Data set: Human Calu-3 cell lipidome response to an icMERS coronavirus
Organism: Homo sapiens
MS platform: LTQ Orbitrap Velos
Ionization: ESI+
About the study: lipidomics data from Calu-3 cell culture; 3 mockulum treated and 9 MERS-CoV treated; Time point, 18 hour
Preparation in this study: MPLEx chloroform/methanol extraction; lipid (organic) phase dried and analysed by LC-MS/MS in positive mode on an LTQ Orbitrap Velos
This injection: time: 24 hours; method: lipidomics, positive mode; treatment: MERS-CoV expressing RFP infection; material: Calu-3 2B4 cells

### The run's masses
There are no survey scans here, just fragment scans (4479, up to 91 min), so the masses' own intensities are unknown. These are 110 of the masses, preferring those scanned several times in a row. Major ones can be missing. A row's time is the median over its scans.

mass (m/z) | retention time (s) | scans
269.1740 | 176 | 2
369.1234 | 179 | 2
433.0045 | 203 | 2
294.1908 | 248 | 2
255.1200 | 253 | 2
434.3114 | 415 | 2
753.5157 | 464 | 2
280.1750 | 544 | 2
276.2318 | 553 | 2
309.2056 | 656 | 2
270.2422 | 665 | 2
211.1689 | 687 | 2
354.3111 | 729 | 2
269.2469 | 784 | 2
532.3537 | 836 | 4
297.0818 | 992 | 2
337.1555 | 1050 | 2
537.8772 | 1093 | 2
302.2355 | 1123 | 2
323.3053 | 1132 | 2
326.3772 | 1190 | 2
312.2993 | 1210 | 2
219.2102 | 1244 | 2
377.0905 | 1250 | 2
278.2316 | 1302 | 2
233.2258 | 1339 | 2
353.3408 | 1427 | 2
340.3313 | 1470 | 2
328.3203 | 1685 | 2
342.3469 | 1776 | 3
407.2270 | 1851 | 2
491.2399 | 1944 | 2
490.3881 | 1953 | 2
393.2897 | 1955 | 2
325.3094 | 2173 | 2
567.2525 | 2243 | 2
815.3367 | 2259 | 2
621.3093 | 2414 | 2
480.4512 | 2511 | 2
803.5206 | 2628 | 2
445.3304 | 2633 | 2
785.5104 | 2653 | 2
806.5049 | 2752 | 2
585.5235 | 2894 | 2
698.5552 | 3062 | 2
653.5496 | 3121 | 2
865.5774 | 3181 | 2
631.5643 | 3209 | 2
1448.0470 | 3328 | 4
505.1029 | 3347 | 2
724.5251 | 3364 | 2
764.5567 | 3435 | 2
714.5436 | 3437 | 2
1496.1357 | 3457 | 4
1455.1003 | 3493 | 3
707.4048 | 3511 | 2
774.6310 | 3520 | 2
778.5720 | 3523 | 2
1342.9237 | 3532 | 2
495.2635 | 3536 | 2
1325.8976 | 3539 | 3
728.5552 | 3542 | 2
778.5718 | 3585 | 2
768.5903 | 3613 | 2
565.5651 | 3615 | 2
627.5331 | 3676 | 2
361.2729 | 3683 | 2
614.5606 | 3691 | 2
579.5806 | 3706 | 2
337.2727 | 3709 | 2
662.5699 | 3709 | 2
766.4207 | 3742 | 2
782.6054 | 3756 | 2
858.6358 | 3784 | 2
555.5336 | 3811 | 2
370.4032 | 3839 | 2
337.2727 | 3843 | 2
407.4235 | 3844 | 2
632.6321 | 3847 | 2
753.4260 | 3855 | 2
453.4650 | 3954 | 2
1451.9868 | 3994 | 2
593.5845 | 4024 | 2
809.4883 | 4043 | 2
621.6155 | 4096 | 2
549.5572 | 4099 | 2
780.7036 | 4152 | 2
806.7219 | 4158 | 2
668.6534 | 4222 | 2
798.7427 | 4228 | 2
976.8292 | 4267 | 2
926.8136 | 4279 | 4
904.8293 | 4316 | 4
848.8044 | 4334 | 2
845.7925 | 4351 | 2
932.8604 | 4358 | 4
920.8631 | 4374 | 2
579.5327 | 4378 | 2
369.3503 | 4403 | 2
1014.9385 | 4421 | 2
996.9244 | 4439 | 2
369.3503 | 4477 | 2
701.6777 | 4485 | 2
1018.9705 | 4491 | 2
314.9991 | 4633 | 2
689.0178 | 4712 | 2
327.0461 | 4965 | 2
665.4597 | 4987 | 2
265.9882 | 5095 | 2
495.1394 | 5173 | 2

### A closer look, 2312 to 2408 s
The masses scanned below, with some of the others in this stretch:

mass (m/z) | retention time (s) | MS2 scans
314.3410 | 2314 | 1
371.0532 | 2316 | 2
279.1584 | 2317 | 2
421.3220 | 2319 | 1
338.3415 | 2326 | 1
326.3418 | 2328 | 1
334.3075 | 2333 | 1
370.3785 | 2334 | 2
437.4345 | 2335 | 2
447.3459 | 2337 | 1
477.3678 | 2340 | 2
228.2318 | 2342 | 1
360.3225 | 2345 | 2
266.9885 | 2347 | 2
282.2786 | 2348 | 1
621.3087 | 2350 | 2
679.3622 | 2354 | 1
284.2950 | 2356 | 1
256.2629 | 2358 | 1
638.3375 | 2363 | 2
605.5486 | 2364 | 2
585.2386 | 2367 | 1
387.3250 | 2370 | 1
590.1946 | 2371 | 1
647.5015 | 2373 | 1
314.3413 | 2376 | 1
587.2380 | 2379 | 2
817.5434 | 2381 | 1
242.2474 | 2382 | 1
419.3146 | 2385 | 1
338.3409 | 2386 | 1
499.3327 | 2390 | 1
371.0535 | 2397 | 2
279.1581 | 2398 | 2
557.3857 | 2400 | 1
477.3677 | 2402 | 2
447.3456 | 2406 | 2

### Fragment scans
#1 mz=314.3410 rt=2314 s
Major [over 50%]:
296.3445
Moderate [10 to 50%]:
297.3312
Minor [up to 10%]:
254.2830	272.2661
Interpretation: Ion formula probably C20H44NO+. A better scan would help confirm this. Some main peaks are unassigned, so the spectrum may be mixed.

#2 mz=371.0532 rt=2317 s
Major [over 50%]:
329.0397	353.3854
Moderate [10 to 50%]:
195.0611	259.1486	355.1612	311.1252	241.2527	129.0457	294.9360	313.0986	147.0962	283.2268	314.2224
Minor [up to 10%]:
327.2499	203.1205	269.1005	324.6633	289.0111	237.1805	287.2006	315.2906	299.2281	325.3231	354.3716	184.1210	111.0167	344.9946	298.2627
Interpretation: Likely metal adduct ion. A better scan would help confirm this. (p = 0.76)

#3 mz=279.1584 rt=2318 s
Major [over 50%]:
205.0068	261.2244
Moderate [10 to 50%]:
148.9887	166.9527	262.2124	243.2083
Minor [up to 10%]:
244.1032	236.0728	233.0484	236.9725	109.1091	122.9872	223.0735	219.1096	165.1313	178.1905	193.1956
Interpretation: Composition C16H23O4+; not identified further. A better scan would help confirm this. Some main peaks are unassigned, so the spectrum may be mixed.

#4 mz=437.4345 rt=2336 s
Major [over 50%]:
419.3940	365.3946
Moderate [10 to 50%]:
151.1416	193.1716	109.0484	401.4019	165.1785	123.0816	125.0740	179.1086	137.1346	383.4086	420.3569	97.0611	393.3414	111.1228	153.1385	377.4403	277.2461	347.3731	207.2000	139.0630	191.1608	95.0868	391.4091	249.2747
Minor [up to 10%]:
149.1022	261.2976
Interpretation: Composition C29H57O2+; not identified further. A better scan would help confirm this. Some main peaks are unassigned, so the spectrum may be mixed.

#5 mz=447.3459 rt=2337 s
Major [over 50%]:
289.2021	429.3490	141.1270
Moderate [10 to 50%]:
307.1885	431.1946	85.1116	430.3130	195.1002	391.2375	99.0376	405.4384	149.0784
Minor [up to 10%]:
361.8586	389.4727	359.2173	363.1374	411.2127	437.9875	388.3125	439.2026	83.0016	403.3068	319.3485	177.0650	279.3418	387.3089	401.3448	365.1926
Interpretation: Ion formula probably C28H47O4+. Some main peaks are unassigned, so the spectrum may be mixed.

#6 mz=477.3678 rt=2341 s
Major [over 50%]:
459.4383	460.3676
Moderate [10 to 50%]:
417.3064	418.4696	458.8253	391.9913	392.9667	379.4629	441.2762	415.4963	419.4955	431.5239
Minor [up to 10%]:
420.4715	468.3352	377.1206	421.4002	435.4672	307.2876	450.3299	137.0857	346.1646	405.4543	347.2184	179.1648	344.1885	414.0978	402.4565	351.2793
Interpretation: Ion formula probably C28H49N2O4+. A better scan would help confirm this.

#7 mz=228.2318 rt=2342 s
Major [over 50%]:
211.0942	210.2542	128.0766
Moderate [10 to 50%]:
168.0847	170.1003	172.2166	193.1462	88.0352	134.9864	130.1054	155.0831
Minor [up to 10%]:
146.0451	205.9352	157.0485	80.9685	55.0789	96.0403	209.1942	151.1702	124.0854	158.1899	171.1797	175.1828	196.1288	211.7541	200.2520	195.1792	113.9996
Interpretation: Ion formula probably C14H30NO+. A better scan would help confirm this. Some main peaks are unassigned, so the spectrum may be mixed.

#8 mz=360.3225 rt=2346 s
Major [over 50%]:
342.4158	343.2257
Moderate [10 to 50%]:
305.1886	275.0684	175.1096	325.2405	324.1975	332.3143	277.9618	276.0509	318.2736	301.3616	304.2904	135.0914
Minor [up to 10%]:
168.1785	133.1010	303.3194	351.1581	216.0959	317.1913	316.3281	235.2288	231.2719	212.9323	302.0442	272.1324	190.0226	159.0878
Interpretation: Ion formula probably C22H43NNaO+. Another ion of the same compound would help confirm this. Some main peaks are unassigned, so the spectrum may be mixed.

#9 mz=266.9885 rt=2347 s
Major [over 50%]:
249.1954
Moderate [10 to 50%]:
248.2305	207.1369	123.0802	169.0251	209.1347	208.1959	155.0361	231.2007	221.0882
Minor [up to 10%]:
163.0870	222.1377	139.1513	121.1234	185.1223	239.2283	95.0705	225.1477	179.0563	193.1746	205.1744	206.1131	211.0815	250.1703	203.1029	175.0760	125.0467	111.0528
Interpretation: Likely inorganic or metal-containing ion. A better scan would help confirm this. (p = 0.78)

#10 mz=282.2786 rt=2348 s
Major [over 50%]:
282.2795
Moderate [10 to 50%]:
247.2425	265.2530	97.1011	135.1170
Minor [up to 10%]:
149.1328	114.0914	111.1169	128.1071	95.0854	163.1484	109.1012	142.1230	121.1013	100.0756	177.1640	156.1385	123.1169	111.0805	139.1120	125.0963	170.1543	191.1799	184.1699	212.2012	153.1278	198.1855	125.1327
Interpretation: Tentatively the lipid FA 18:1 amide (C18H35NO, [M+H]+). (p = 0.61).
Assigned peaks:
282.2795: C18H36NO+ (precursor)
265.2530: C18H33O+ (loss of NH3)
247.2425: C18H31+ (loss of H2O + NH3)
212.2012: C13H26NO+ (loss of C5H10)
198.1855: C12H24NO+ (loss of C6H12)
184.1699: C11H22NO+ (loss of C7H14)
170.1543: C10H20NO+
156.1385: C9H18NO+
153.1278: C10H17O+
149.1328: C11H17+
142.1230: C8H16NO+
139.1120: C9H15O+
135.1170: C10H15+
128.1071: C7H14NO+
125.1327: C9H17+
125.0963: C8H13O+
123.1169: C9H15+
121.1013: C9H13+
114.0914: C6H12NO+
111.1169: C8H15+
111.0805: C7H11O+
109.1012: C8H13+
100.0756: C5H10NO+
97.1011: C7H13+
95.0854: C7H11+

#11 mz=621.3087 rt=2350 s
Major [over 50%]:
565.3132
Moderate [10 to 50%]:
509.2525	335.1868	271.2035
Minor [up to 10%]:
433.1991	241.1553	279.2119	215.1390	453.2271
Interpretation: Composition C33H51O7P2+; not identified further. A better scan would help confirm this.

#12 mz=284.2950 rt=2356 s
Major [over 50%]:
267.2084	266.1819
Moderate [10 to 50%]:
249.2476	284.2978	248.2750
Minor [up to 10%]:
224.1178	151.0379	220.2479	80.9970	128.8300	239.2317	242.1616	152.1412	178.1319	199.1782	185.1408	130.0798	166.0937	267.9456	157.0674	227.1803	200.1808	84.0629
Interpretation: Ion formula probably C18H38NO+. A better scan would help confirm this. Some main peaks are unassigned, so the spectrum may be mixed.

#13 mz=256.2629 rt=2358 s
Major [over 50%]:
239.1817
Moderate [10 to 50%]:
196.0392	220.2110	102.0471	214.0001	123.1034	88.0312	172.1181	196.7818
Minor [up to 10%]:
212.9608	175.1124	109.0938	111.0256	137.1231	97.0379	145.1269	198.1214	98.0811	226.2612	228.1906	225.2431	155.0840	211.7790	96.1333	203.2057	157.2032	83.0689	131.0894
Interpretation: Ion formula probably C16H34NO+. A better scan would help confirm this. Some main peaks are unassigned, so the spectrum may be mixed.

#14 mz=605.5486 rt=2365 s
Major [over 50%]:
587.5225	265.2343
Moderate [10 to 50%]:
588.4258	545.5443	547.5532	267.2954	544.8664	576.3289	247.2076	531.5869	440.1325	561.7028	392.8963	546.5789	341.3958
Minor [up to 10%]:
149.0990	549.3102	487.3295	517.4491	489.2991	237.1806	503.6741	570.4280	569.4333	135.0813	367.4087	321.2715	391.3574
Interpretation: Composition C39H73O4+; not identified further. A better scan would help confirm this.

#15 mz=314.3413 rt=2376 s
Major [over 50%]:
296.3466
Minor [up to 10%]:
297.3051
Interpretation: Ion formula probably C20H44NO+. A better scan would help confirm this.

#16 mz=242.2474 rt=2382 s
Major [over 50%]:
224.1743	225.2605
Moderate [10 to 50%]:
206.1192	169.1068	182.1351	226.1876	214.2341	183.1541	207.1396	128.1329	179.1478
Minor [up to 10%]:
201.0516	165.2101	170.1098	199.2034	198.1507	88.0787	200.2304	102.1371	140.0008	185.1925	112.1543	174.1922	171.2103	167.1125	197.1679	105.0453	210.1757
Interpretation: Ion formula probably C15H32NO+. A better scan would help confirm this. Some main peaks are unassigned, so the spectrum may be mixed.

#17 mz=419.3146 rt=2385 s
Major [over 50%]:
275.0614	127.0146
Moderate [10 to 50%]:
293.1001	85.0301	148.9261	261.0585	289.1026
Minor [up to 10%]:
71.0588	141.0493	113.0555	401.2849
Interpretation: Ion formula probably C26H43O4+. A better scan would help confirm this. Some main peaks are unassigned, so the spectrum may be mixed.

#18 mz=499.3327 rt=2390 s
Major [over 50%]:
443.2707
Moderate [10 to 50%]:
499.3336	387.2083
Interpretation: Ion formula probably C31H48O3P+. (p = 0.59). Class: Benzene and substituted derivatives.
Assigned peaks:
499.3336: C31H48O3P+ (precursor)
443.2707: C27H40O3P+ (loss of C4H8)
387.2083: C23H32O3P+

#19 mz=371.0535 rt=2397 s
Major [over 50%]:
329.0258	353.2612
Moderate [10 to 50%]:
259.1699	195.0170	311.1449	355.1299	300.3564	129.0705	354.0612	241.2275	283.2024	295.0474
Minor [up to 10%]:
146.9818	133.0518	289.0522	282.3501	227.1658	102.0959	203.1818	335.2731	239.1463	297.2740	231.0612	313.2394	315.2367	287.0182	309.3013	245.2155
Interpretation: Likely metal adduct ion. A better scan would help confirm this. (p = 0.76)

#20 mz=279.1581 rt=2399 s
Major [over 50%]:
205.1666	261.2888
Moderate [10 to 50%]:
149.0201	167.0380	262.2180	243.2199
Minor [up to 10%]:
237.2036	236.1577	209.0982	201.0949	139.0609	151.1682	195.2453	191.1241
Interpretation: Composition C16H23O4+; not identified further. A better scan would help confirm this. Some main peaks are unassigned, so the spectrum may be mixed.

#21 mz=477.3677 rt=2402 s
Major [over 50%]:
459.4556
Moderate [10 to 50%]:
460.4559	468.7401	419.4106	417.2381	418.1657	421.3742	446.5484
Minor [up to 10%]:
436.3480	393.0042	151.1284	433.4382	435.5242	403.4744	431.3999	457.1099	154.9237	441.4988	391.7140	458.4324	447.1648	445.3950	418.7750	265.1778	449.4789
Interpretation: Ion formula probably C28H49N2O4+. A better scan would help confirm this. Some main peaks are unassigned, so the spectrum may be mixed.

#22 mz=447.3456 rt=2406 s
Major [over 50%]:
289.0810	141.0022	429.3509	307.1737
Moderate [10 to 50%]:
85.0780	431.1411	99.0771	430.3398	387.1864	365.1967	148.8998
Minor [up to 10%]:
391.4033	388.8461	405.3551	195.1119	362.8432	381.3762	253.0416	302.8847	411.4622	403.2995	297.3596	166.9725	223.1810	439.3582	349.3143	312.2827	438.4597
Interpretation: Ion formula probably C28H47O4+. Some main peaks are unassigned, so the spectrum may be mixed.

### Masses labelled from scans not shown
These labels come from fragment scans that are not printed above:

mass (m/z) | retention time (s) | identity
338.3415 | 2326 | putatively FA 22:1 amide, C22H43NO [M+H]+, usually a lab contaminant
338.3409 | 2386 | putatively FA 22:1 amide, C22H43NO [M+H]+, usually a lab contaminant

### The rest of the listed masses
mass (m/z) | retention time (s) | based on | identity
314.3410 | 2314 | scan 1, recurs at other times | tentatively C20H44NO+ (the spectrum may be mixed) (perhaps background, or a peak's tail)
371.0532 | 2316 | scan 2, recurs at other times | probably a metal adduct ion (perhaps background, or a peak's tail)
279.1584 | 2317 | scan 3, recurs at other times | probably C16H23O4+ (the spectrum may be mixed) (perhaps background, or a peak's tail)
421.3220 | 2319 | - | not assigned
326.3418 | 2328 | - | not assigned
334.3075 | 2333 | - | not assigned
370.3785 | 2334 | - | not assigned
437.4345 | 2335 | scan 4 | probably C29H57O2+ (the spectrum may be mixed)
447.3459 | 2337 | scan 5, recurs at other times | tentatively C28H47O4+ (the spectrum may be mixed) (perhaps background, or a peak's tail)
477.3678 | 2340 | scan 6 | tentatively C28H49N2O4+
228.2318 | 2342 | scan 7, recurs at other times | tentatively C14H30NO+ (the spectrum may be mixed) (perhaps background, or a peak's tail)
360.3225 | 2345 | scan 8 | tentatively C22H43NNaO+ (the spectrum may be mixed)
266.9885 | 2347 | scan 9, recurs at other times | probably an inorganic or metal-containing ion (perhaps background, or a peak's tail)
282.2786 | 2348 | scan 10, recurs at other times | tentatively FA 18:1 amide, C18H35NO [M+H]+, usually a lab contaminant (perhaps background, or a peak's tail)
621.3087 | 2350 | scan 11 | probably C33H51O7P2+
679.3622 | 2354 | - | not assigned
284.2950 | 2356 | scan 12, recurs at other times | tentatively C18H38NO+ (the spectrum may be mixed) (perhaps background, or a peak's tail)
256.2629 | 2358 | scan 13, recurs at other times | tentatively C16H34NO+ (the spectrum may be mixed) (perhaps background, or a peak's tail)
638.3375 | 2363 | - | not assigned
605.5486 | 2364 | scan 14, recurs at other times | probably C39H73O4+ (perhaps background, or a peak's tail)
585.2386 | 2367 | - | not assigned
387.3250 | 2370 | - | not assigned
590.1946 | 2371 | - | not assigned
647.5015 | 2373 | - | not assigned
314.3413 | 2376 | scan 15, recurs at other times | tentatively C20H44NO+ (perhaps background, or a peak's tail)
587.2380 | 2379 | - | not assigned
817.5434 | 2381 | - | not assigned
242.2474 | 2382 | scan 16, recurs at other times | tentatively C15H32NO+ (the spectrum may be mixed) (perhaps background, or a peak's tail)
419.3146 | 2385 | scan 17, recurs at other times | tentatively C26H43O4+ (the spectrum may be mixed) (perhaps background, or a peak's tail)
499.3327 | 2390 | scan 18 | tentatively C31H48O3P+
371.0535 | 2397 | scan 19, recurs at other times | probably a metal adduct ion (perhaps background, or a peak's tail)
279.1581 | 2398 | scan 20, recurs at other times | probably C16H23O4+ (the spectrum may be mixed) (perhaps background, or a peak's tail)
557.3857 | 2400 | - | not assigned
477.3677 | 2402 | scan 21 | tentatively C28H49N2O4+ (the spectrum may be mixed)
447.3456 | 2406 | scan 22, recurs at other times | tentatively C28H47O4+ (the spectrum may be mixed) (perhaps background, or a peak's tail)